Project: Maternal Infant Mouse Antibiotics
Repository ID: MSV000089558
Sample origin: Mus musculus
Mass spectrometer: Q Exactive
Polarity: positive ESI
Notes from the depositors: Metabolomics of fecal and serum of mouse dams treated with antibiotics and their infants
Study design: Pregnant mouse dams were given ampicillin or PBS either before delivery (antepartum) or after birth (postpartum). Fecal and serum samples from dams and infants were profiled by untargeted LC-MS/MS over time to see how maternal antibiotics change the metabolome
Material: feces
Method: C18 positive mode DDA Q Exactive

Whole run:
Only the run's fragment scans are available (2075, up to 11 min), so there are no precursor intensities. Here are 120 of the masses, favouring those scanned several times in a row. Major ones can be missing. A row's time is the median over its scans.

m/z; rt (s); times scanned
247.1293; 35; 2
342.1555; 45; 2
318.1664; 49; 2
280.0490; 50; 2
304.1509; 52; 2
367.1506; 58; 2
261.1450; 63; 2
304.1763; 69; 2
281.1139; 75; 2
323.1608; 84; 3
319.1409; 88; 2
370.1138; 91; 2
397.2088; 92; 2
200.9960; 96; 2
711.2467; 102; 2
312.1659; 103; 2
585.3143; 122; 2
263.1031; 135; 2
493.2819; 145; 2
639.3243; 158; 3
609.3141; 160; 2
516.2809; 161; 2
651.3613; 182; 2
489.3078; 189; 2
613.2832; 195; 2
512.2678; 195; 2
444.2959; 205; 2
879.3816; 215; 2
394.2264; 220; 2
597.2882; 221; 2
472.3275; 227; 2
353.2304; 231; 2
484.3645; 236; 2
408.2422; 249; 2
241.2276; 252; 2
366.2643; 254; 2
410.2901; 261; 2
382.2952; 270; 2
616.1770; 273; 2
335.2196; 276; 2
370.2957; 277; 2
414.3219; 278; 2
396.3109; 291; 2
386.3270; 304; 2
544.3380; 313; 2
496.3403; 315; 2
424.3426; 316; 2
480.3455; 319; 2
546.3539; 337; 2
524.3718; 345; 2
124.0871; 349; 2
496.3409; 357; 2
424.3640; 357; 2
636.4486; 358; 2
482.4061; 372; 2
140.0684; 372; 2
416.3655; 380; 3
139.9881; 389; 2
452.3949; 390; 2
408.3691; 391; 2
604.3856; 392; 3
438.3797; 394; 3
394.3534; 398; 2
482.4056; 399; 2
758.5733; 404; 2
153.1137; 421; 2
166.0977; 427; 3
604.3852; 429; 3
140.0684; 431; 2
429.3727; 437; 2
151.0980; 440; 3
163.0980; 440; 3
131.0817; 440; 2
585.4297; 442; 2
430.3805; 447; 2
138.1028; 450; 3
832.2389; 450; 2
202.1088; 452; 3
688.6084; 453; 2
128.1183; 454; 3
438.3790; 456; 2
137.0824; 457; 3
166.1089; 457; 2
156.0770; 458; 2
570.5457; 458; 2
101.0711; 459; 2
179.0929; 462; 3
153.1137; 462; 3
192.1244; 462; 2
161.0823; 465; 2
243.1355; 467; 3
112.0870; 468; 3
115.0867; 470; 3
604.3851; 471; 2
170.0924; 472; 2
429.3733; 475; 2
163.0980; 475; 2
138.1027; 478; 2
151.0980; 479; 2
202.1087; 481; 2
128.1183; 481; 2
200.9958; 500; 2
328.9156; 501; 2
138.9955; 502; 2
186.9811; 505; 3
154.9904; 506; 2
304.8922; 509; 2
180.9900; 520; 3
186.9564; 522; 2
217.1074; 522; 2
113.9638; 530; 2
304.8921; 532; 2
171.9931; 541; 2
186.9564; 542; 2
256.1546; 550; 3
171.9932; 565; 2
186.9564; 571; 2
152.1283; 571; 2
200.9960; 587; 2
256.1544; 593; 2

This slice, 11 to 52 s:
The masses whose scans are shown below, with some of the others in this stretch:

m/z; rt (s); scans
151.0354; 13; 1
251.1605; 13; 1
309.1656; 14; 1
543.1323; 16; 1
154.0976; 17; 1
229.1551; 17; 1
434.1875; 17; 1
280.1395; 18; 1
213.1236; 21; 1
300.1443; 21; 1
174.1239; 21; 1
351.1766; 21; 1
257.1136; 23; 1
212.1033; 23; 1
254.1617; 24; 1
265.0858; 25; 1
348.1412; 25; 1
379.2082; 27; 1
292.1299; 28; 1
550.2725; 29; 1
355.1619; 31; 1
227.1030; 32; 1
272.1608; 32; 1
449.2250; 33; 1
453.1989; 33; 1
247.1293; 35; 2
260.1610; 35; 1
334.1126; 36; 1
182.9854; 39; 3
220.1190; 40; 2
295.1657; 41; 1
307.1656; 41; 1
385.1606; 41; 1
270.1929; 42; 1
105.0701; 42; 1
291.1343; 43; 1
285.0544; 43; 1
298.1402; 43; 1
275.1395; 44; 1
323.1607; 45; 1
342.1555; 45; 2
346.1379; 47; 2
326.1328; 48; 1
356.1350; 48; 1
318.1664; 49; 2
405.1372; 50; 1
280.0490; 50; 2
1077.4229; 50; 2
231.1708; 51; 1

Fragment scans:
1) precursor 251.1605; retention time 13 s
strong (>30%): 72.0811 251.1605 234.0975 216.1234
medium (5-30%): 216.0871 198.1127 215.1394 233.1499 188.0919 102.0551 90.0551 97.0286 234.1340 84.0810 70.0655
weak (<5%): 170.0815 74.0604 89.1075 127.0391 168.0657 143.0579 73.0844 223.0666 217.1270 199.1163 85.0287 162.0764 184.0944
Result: Likely formula C10H22N2O5 ([M+H]+, ion C10H23N2O5+).
Peak assignments:
251.1605: C10H23N2O5+ precursor
234.1340: C10H20NO5+ (NH3 lost)
233.1499: C10H21N2O4+ (H2O lost)
216.1234: C10H18NO4+ (H2O + NH3 lost)
215.1394: C10H19N2O3+ (2 H2O lost)
198.1127: C10H16NO3+ (2 H2O + NH3 lost)
188.0919: C8H14NO4+
170.0815: C8H12NO3+
127.0391: C6H7O3+
102.0551: C4H8NO2+
97.0286: C5H5O2+
90.0551: C3H8NO2+
89.1075: C4H13N2+
84.0810: C5H10N+
74.0604: C3H8NO+
72.0811: C4H10N+
70.0655: C4H8N+

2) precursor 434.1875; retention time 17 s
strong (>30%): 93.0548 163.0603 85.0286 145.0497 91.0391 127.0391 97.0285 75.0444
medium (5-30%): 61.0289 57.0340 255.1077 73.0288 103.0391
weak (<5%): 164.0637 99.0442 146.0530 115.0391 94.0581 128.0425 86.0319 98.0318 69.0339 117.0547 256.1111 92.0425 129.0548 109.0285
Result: Likely formula C15H28O13 ([M+NH4]+, ion C15H32NO13+). Likely class: Glycerolipids.
Structure candidates for C15H28O13 [M+NH4]+, most likely first:
OCC(O)COC1OC(COC2OC(CO)C(O)C(O)C2O)C(O)C(O)C1O 0.09
OCC1OC(OCC(O)COC2OC(CO)C(O)C(O)C2O)C(O)C(O)C1O 0.05
2-(D-glucopyranosyloxy)-3-hydroxypropyl D-galactopyranoside, OCC(COC1OC(CO)C(O)C(O)C1O)OC1OC(CO)C(O)C(O)C1O 0.04
none of these 0.82
Peak assignments:
255.1077: C9H19O8+
163.0603: C6H11O5+
145.0497: C6H9O4+
127.0391: C6H7O3+
103.0391: C4H7O3+
97.0285: C5H5O2+
93.0548: C3H9O3+
91.0391: C3H7O3+
85.0286: C4H5O2+
75.0444: C3H7O2+
73.0288: C3H5O2+
61.0289: C2H5O2+
57.0340: C3H5O+

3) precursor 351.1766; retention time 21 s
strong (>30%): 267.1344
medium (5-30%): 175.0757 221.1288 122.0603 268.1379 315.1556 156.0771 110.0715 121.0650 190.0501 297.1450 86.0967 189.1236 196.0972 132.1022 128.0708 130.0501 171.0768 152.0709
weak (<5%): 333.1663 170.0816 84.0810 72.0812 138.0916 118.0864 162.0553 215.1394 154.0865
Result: Likely formula C14H26N2O8 ([M+H]+, ion C14H27N2O8+).
Peak assignments:
333.1663: C14H25N2O7+ (H2O lost)
315.1556: C14H23N2O6+ (2 H2O lost)
297.1450: C14H21N2O5+ (3 H2O lost)
267.1344: C13H19N2O4+
221.1288: C12H17N2O2+
190.0501: C10H8NO3+
189.1236: C8H17N2O3+
175.0757: C11H11O2+
171.0768: C7H11N2O3+
170.0816: C8H12NO3+
162.0553: C9H8NO2+
152.0709: C8H10NO2+
138.0916: C8H12NO+
132.1022: C6H14NO2+
130.0501: C5H8NO3+
128.0708: C6H10NO2+
122.0603: C7H8NO+
121.0650: C8H9O+
118.0864: C5H12NO2+
86.0967: C5H12N+
84.0810: C5H10N+
72.0812: C4H10N+

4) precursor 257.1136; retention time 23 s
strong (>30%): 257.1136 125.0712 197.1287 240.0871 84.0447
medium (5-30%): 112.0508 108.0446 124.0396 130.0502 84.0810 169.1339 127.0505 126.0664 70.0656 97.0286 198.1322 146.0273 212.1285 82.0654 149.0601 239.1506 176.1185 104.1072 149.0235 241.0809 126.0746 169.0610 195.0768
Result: Likely formula C11H16N2O5 ([M+H]+, ion C11H17N2O5+).
Structure candidates for C11H16N2O5 [M+H]+, most likely first:
1-(beta-Ribofuranosyl)-1,4-dihydronicotinamide, NC(=O)C1=CN(C2OC(CO)C(O)C2O)C=CC1 0.46
none of these 0.54
Peak assignments:
257.1136: C11H17N2O5+ precursor
240.0871: C11H14NO5+ (NH3 lost)
195.0768: C9H11N2O3+ (C2H6O2 lost)
169.1339: C9H17N2O+ (C2O4 lost)
169.0610: C7H9N2O3+ (C4H8O2 lost)
149.0601: C9H9O2+
149.0235: C8H5O3+
130.0502: C5H8NO3+
127.0505: C5H7N2O2+
125.0712: C6H9N2O+
124.0396: C6H6NO2+
108.0446: C6H6NO+
104.1072: C5H14NO+
97.0286: C5H5O2+
84.0810: C5H10N+
84.0447: C4H6NO+
82.0654: C5H8N+
70.0656: C4H8N+

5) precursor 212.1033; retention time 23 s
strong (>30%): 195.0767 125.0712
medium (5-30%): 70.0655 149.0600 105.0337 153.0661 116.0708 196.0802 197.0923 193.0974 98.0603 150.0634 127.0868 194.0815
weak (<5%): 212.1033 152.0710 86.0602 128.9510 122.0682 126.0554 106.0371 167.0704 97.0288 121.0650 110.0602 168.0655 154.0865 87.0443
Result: Likely formula C9H13N3O3 ([M+H]+, ion C9H14N3O3+). Likely class: Carboxylic acids and derivatives.
Peak assignments:
212.1033: C9H14N3O3+ precursor
195.0767: C9H11N2O3+ (NH3 lost)
153.0661: C7H9N2O2+ (C2H5NO lost)
127.0868: C6H11N2O+ (C3H3NO2 lost)
125.0712: C6H9N2O+ (C3H5NO2 lost)
116.0708: C5H10NO2+ (C4H4N2O lost)
105.0337: C7H5O+
98.0603: C5H8NO+
70.0655: C4H8N+

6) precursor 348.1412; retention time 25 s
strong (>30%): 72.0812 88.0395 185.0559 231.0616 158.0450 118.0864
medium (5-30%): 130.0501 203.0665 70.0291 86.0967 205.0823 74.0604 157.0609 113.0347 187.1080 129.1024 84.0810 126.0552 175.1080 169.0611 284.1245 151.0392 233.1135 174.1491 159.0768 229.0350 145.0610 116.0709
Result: Likely formula C13H21N3O8 ([M+H]+, ion C13H22N3O8+).
Structure candidates for C13H21N3O8 [M+H]+, most likely first:
Asp-Asp-Val, CC(C)C(NC(=O)C(CC(=O)O)NC(=O)C(N)CC(=O)O)C(=O)O 0.47
none of these 0.53
Peak assignments:
284.1245: C12H18N3O5+ (CH2O2 + H2O lost)
233.1135: C9H17N2O5+
231.0616: C8H11N2O6+
229.0350: C9H9O7+
205.0823: C7H13N2O5+
203.0665: C7H11N2O5+
187.1080: C8H15N2O3+
185.0559: C7H9N2O4+
175.1080: C7H15N2O3+
174.1491: C9H20NO2+
169.0611: C7H9N2O3+
159.0768: C6H11N2O3+
158.0450: C6H8NO4+
157.0609: C6H9N2O3+
151.0392: C8H7O3+
145.0610: C5H9N2O3+
130.0501: C5H8NO3+
129.1024: C6H13N2O+
126.0552: C6H8NO2+
118.0864: C5H12NO2+
116.0709: C5H10NO2+
113.0347: C4H5N2O2+
88.0395: C3H6NO2+
86.0967: C5H12N+
84.0810: C5H10N+
74.0604: C3H8NO+
72.0812: C4H10N+
70.0291: C3H4NO+

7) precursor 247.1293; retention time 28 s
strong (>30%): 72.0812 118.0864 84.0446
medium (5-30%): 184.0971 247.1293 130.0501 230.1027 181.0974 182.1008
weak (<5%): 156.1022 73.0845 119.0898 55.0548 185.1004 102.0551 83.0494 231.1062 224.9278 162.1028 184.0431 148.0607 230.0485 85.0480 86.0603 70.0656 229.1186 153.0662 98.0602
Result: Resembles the [M+H]+ spectrum of gamma-Glutamylleucine (CC(C)CC(N=C(O)CCC(N)C(=O)O)C(=O)O, m/z 261.1445); the precursor differs by -CH2. 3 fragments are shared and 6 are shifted. Formula C10H18N2O5, [M+H]+. Suggests one CH2 fewer (demethylated form or lower homolog). The formula is firmer than the structure.
Peak assignments:
247.1293: C10H19N2O5+ precursor
230.1027: C10H16NO5+ (NH3 lost)
229.1186: C10H17N2O4+ (H2O lost)
184.0971: C9H14NO3+ (CH5NO2 lost)
156.1022: C8H14NO2+ (C2H5NO3 lost)
130.0501: C5H8NO3+
118.0864: C5H12NO2+
102.0551: C4H8NO2+
86.0603: C4H8NO+
84.0446: C4H6NO+
72.0812: C4H10N+

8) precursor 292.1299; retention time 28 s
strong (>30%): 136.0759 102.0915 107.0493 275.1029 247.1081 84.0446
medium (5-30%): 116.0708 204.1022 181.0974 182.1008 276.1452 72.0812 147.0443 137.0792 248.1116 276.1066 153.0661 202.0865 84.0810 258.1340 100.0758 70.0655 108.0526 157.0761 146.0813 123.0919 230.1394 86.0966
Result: Likely formula C14H17N3O4 ([M+H]+, ion C14H18N3O4+). Likely class: Carboxylic acids and derivatives.
Structure candidates for C14H17N3O4 [M+H]+, most likely first:
NC(=O)CCC1NC(=O)C(Cc2ccc(O)cc2)NC1=O (in silico) 0.20
none of these 0.80
Peak assignments:
275.1029: C14H15N2O4+ (NH3 lost)
247.1081: C13H15N2O3+ (CH3NO lost)
204.1022: C12H14NO2+ (C2H4N2O2 lost)
202.0865: C12H12NO2+ (C2H6N2O2 lost)
181.0974: C9H13N2O2+
157.0761: C10H9N2+
153.0661: C7H9N2O2+
147.0443: C9H7O2+
146.0813: C6H12NO3+
136.0759: C8H10NO+
123.0919: C7H11N2+
116.0708: C5H10NO2+
107.0493: C7H7O+
102.0915: C5H12NO+
100.0758: C5H10NO+
86.0966: C5H12N+
84.0810: C5H10N+
84.0446: C4H6NO+
72.0812: C4H10N+
70.0655: C4H8N+

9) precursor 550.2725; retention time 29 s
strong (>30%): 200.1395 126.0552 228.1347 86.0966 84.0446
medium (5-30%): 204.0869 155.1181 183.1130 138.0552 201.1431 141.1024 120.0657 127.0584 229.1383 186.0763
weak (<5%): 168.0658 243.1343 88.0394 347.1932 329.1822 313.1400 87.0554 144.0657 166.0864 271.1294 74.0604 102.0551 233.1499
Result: Likely formula C22H39N5O11 ([M+H]+, ion C22H40N5O11+).
Structure candidates for C22H39N5O11 [M+H]+, most likely first:
CCC(C)C(NC(=O)C(N)CC(=O)NC1OC(CO)C(O)C(O)C1NC(C)=O)C(=O)NC(C(=O)O)C(C)O (in silico) 0.08
CCC(C)C(NC(=O)C(N)CC(N)=O)C(=O)NC(C(=O)O)C(C)OC1OC(CO)C(O)C(O)C1NC(C)=O (in silico) 0.03
none of these 0.89
Peak assignments:
243.1343: C11H19N2O4+
228.1347: C10H18N3O3+
204.0869: C8H14NO5+
200.1395: C9H18N3O2+
186.0763: C8H12NO4+
183.1130: C9H15N2O2+
168.0658: C8H10NO3+
155.1181: C8H15N2O+
141.1024: C7H13N2O+
138.0552: C7H8NO2+
126.0552: C6H8NO2+
120.0657: C4H10NO3+
88.0394: C3H6NO2+
86.0966: C5H12N+
84.0446: C4H6NO+

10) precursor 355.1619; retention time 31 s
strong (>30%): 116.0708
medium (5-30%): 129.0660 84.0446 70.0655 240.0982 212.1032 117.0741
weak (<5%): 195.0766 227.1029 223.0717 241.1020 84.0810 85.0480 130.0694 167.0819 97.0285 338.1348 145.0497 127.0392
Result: Likely formula C15H22N4O6 ([M+H]+, ion C15H23N4O6+). Likely class: Polypeptides.
Structure candidates for C15H22N4O6 [M+H]+, most likely first:
NC(=O)CCC(NC(=O)C1CCC(=O)N1)C(=O)N1CCCC1C(=O)O (in silico) 0.22
none of these 0.78
Peak assignments:
240.0982: C10H14N3O4+
227.1029: C10H15N2O4+
212.1032: C9H14N3O3+
195.0766: C9H11N2O3+
129.0660: C5H9N2O2+
116.0708: C5H10NO2+
84.0446: C4H6NO+
70.0655: C4H8N+

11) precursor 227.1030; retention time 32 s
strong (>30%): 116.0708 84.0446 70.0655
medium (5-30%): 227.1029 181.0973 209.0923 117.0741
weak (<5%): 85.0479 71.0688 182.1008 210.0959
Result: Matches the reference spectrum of PyroGlu-Pro. Formula C10H14N2O4, ion [M+H]+, structure O=C1CCC(C(=O)N2CCCC2C(=O)O)N1. Belongs to Organic acids and derivatives / Carboxylic acids and derivatives.
Peak assignments:
227.1029: C10H15N2O4+ precursor
209.0923: C10H13N2O3+ (H2O lost)
181.0973: C9H13N2O2+ (CH2O2 lost)
116.0708: C5H10NO2+
84.0446: C4H6NO+ from *C1CCC(=O)N1
70.0655: C4H8N+ pyrrolinium (proline/pyrrolidine immonium)

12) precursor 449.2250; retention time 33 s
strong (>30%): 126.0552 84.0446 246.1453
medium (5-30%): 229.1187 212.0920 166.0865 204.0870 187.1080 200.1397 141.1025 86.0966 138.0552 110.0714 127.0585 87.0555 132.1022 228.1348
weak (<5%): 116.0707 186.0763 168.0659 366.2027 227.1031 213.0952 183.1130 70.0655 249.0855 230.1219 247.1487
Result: Likely formula C18H32N4O9 ([M+H]+, ion C18H33N4O9+).
Structure candidates for C18H32N4O9 [M+H]+, most likely first:
CC(=O)NC1C(NC(=O)CC(N)C(=O)NC(CC(C)C)C(=O)O)OC(CO)C(O)C1O (in silico) 0.10
CCC(C)C(NC(=O)C(N)CC(=O)NC1OC(CO)C(O)C(O)C1NC(C)=O)C(=O)O (in silico) 0.03
none of these 0.87
Peak assignments:
246.1453: C10H20N3O4+
229.1187: C10H17N2O4+
228.1348: C10H18N3O3+
212.0920: C10H14NO4+
204.0870: C8H14NO5+
200.1397: C9H18N3O2+
187.1080: C8H15N2O3+
186.0763: C8H12NO4+
166.0865: C9H12NO2+
141.1025: C7H13N2O+
138.0552: C7H8NO2+
132.1022: C6H14NO2+
126.0552: C6H8NO2+
116.0707: C5H10NO2+
110.0714: C5H8N3+
87.0555: C3H7N2O+
86.0966: C5H12N+
84.0446: C4H6NO+

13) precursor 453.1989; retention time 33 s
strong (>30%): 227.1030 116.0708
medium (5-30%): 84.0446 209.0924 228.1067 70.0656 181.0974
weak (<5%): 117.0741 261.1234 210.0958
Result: Comes out with scan 11, and together they fit one molecule, C10H14N2O4, as [M+H]+ there and [2M+H]+ here. The ion is then C20H29N4O8+.
Peak assignments:
227.1030: C10H15N2O4+
209.0924: C10H13N2O3+
181.0974: C9H13N2O2+
116.0708: C5H10NO2+
84.0446: C4H6NO+
70.0656: C4H8N+

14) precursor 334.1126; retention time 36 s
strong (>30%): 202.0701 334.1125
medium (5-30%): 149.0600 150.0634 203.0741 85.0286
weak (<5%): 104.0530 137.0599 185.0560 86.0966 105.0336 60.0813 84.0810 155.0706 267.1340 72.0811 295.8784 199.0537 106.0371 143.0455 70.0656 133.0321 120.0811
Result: Likely formula C12H17N5O5 ([M+Na]+, ion C12H17N5NaO5+). Likely class: Purine nucleosides.
Peak assignments:
334.1125: C12H17N5NaO5+ precursor
202.0701: C7H9N5NaO+
150.0634: C5H9N3NaO+
149.0600: C9H9O2+
85.0286: C4H5O2+

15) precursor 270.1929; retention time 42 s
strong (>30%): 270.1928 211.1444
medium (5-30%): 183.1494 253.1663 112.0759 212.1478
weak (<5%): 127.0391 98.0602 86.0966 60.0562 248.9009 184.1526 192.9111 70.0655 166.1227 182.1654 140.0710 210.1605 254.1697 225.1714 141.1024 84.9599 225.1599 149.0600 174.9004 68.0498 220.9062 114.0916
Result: [M+H]+ of C12H23N5O2; a weak lead is cyclo(L-Leu-Arg), CC(C)CC1NC(=O)C(CCCNC(=N)N)NC1=O or something close to it. Likely class: Carboxylic acids and derivatives.
Structure candidates for C12H23N5O2 [M+H]+, most likely first:
cyclo(L-Leu-Arg), CC(C)CC1NC(=O)C(CCCNC(=N)N)NC1=O 0.36
CCC(C)C1NC(=O)C(CCCNC(=N)N)NC1=O (in silico) 0.08
none of these 0.56
Peak assignments:
270.1928: C12H24N5O2+ precursor
253.1663: C12H21N4O2+ (NH3 lost)
211.1444: C11H19N2O2+ (CH5N3 lost)
183.1494: C10H19N2O+ (C2H5N3O lost)
112.0759: C6H10NO+
98.0602: C5H8NO+
86.0966: C5H12N+

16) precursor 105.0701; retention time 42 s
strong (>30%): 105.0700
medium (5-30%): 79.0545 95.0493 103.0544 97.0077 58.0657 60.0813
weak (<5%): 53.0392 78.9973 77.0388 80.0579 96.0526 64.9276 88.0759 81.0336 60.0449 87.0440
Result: The ion is C8H9+. This scan alone may not settle the call.

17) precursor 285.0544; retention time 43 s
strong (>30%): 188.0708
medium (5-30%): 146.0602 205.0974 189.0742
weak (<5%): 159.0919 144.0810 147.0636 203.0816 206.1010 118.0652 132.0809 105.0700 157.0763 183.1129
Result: Likely 3-(1H-indol-3-yl)-2-(sulfoamino)propanoic acid, O=C(O)C(Cc1c[nH]c2ccccc12)NS(=O)(=O)O (C11H12N2O5S, [M+H]+).
Structure candidates for C11H12N2O5S [M+H]+, most likely first:
3-(1H-indol-3-yl)-2-(sulfoamino)propanoic acid, O=C(O)C(Cc1c[nH]c2ccccc12)NS(=O)(=O)O 0.71
none of these 0.29
Peak assignments:
205.0974: C11H13N2O2+ from *NC(Cc1c[nH]c2ccccc12)C(=O)O
188.0708: C11H10NO2+ from *C(Cc1c[nH]c2ccccc12)C(=O)O
146.0602: C9H8NO+

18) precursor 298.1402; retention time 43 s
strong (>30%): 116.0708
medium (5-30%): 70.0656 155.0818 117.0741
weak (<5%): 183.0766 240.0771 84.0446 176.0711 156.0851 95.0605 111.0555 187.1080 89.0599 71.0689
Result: Likely formula C13H19N3O5 ([M+H]+, ion C13H20N3O5+).
Structure candidates for C13H19N3O5 [M+H]+, most likely first:
CC(NC(=O)C1CCC(=O)N1)C(=O)N1CCCC1C(=O)O (in silico) 0.22
none of these 0.78
Peak assignments:
155.0818: C7H11N2O2+
116.0708: C5H10NO2+
70.0656: C4H8N+

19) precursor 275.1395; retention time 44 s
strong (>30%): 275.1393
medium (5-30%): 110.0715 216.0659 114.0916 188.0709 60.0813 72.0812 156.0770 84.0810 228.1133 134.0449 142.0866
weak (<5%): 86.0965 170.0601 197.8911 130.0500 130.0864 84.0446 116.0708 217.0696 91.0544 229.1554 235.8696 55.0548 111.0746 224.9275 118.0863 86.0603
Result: Precursor loses C3H9N to 216.0659. Small ions: 142.0866 C7H12NO2+, 130.0864 C6H12NO2+, 130.0500 C5H8NO3+, 116.0708 C5H10NO2+, 114.0916 C6H12NO+, 110.0715 C5H8N3+, 91.0544 C7H7+, 86.0965 C5H12N+, 86.0603 C4H8NO+, 84.0810 C5H10N+, 84.0446 C4H6NO+, 72.0812 C4H10N+, 60.0813 C3H10N+, 55.0548 C4H7+. Commonly read as 110.0715 (histidine immonium), 86.0965 (leucine or isoleucine immonium), 84.0810 (lysine or pipecolate immonium), though other structures fit. No confident formula. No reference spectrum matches.

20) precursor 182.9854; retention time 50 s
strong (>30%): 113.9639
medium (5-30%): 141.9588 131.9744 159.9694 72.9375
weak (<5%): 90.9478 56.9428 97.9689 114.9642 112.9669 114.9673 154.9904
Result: Likely inorganic or metal-containing ion.

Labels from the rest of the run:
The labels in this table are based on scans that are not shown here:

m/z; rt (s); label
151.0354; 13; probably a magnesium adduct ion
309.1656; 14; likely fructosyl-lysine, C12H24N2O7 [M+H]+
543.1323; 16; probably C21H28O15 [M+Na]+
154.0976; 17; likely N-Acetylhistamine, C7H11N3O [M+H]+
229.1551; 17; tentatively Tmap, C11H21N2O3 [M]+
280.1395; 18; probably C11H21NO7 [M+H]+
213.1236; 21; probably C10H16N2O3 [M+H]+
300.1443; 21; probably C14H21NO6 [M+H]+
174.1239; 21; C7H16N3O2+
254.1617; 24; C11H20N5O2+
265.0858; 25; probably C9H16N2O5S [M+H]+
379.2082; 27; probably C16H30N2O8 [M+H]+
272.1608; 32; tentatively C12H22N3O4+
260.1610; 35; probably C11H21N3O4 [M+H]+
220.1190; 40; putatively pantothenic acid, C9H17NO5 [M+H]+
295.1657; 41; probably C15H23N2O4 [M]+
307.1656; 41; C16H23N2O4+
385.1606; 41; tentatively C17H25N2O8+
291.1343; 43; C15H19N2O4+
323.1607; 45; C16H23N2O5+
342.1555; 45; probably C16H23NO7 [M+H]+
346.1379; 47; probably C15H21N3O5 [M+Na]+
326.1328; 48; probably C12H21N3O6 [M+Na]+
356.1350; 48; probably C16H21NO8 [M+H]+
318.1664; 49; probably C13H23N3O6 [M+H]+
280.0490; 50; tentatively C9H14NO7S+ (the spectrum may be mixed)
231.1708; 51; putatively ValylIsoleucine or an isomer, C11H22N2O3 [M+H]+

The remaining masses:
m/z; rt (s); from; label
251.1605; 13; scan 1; probably C10H22N2O5 [M+H]+
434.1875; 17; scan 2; probably C15H28O13 [M+NH4]+
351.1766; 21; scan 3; probably C14H26N2O8 [M+H]+
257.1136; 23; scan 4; probably C11H16N2O5 [M+H]+
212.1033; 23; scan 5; probably C9H13N3O3 [M+H]+
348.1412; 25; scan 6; probably C13H21N3O8 [M+H]+
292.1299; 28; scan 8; probably C14H17N3O4 [M+H]+
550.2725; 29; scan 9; probably C22H39N5O11 [M+H]+
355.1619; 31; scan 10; probably C15H22N4O6 [M+H]+
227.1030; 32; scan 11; putatively PyroGlu-Pro, C10H14N2O4 [M+H]+
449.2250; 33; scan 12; probably C18H32N4O9 [M+H]+
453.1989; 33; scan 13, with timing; probably [2M+H]+ of the molecule that gives 227.1030 (putatively PyroGlu-Pro)
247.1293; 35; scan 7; probably C10H18N2O5 [M+H]+
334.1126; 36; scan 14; probably C12H17N5O5 [M+Na]+
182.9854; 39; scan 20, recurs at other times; probably an inorganic or metal-containing ion (perhaps background, or a peak's tail)
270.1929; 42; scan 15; tentatively cyclo(L-Leu-Arg) or an isomer, C12H23N5O2 [M+H]+
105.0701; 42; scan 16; probably C8H9+
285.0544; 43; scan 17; likely 3-(1H-indol-3-yl)-2-(sulfoamino)propanoic acid, C11H12N2O5S [M+H]+
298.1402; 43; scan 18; probably C13H19N3O5 [M+H]+
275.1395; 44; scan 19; no label
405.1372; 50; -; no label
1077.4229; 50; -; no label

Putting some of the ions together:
- At 32 s, 2 masses probably come from one molecule, putatively PyroGlu-Pro (C10H14N2O4): 227.1030 [M+H]+ and 453.1989 [2M+H]+.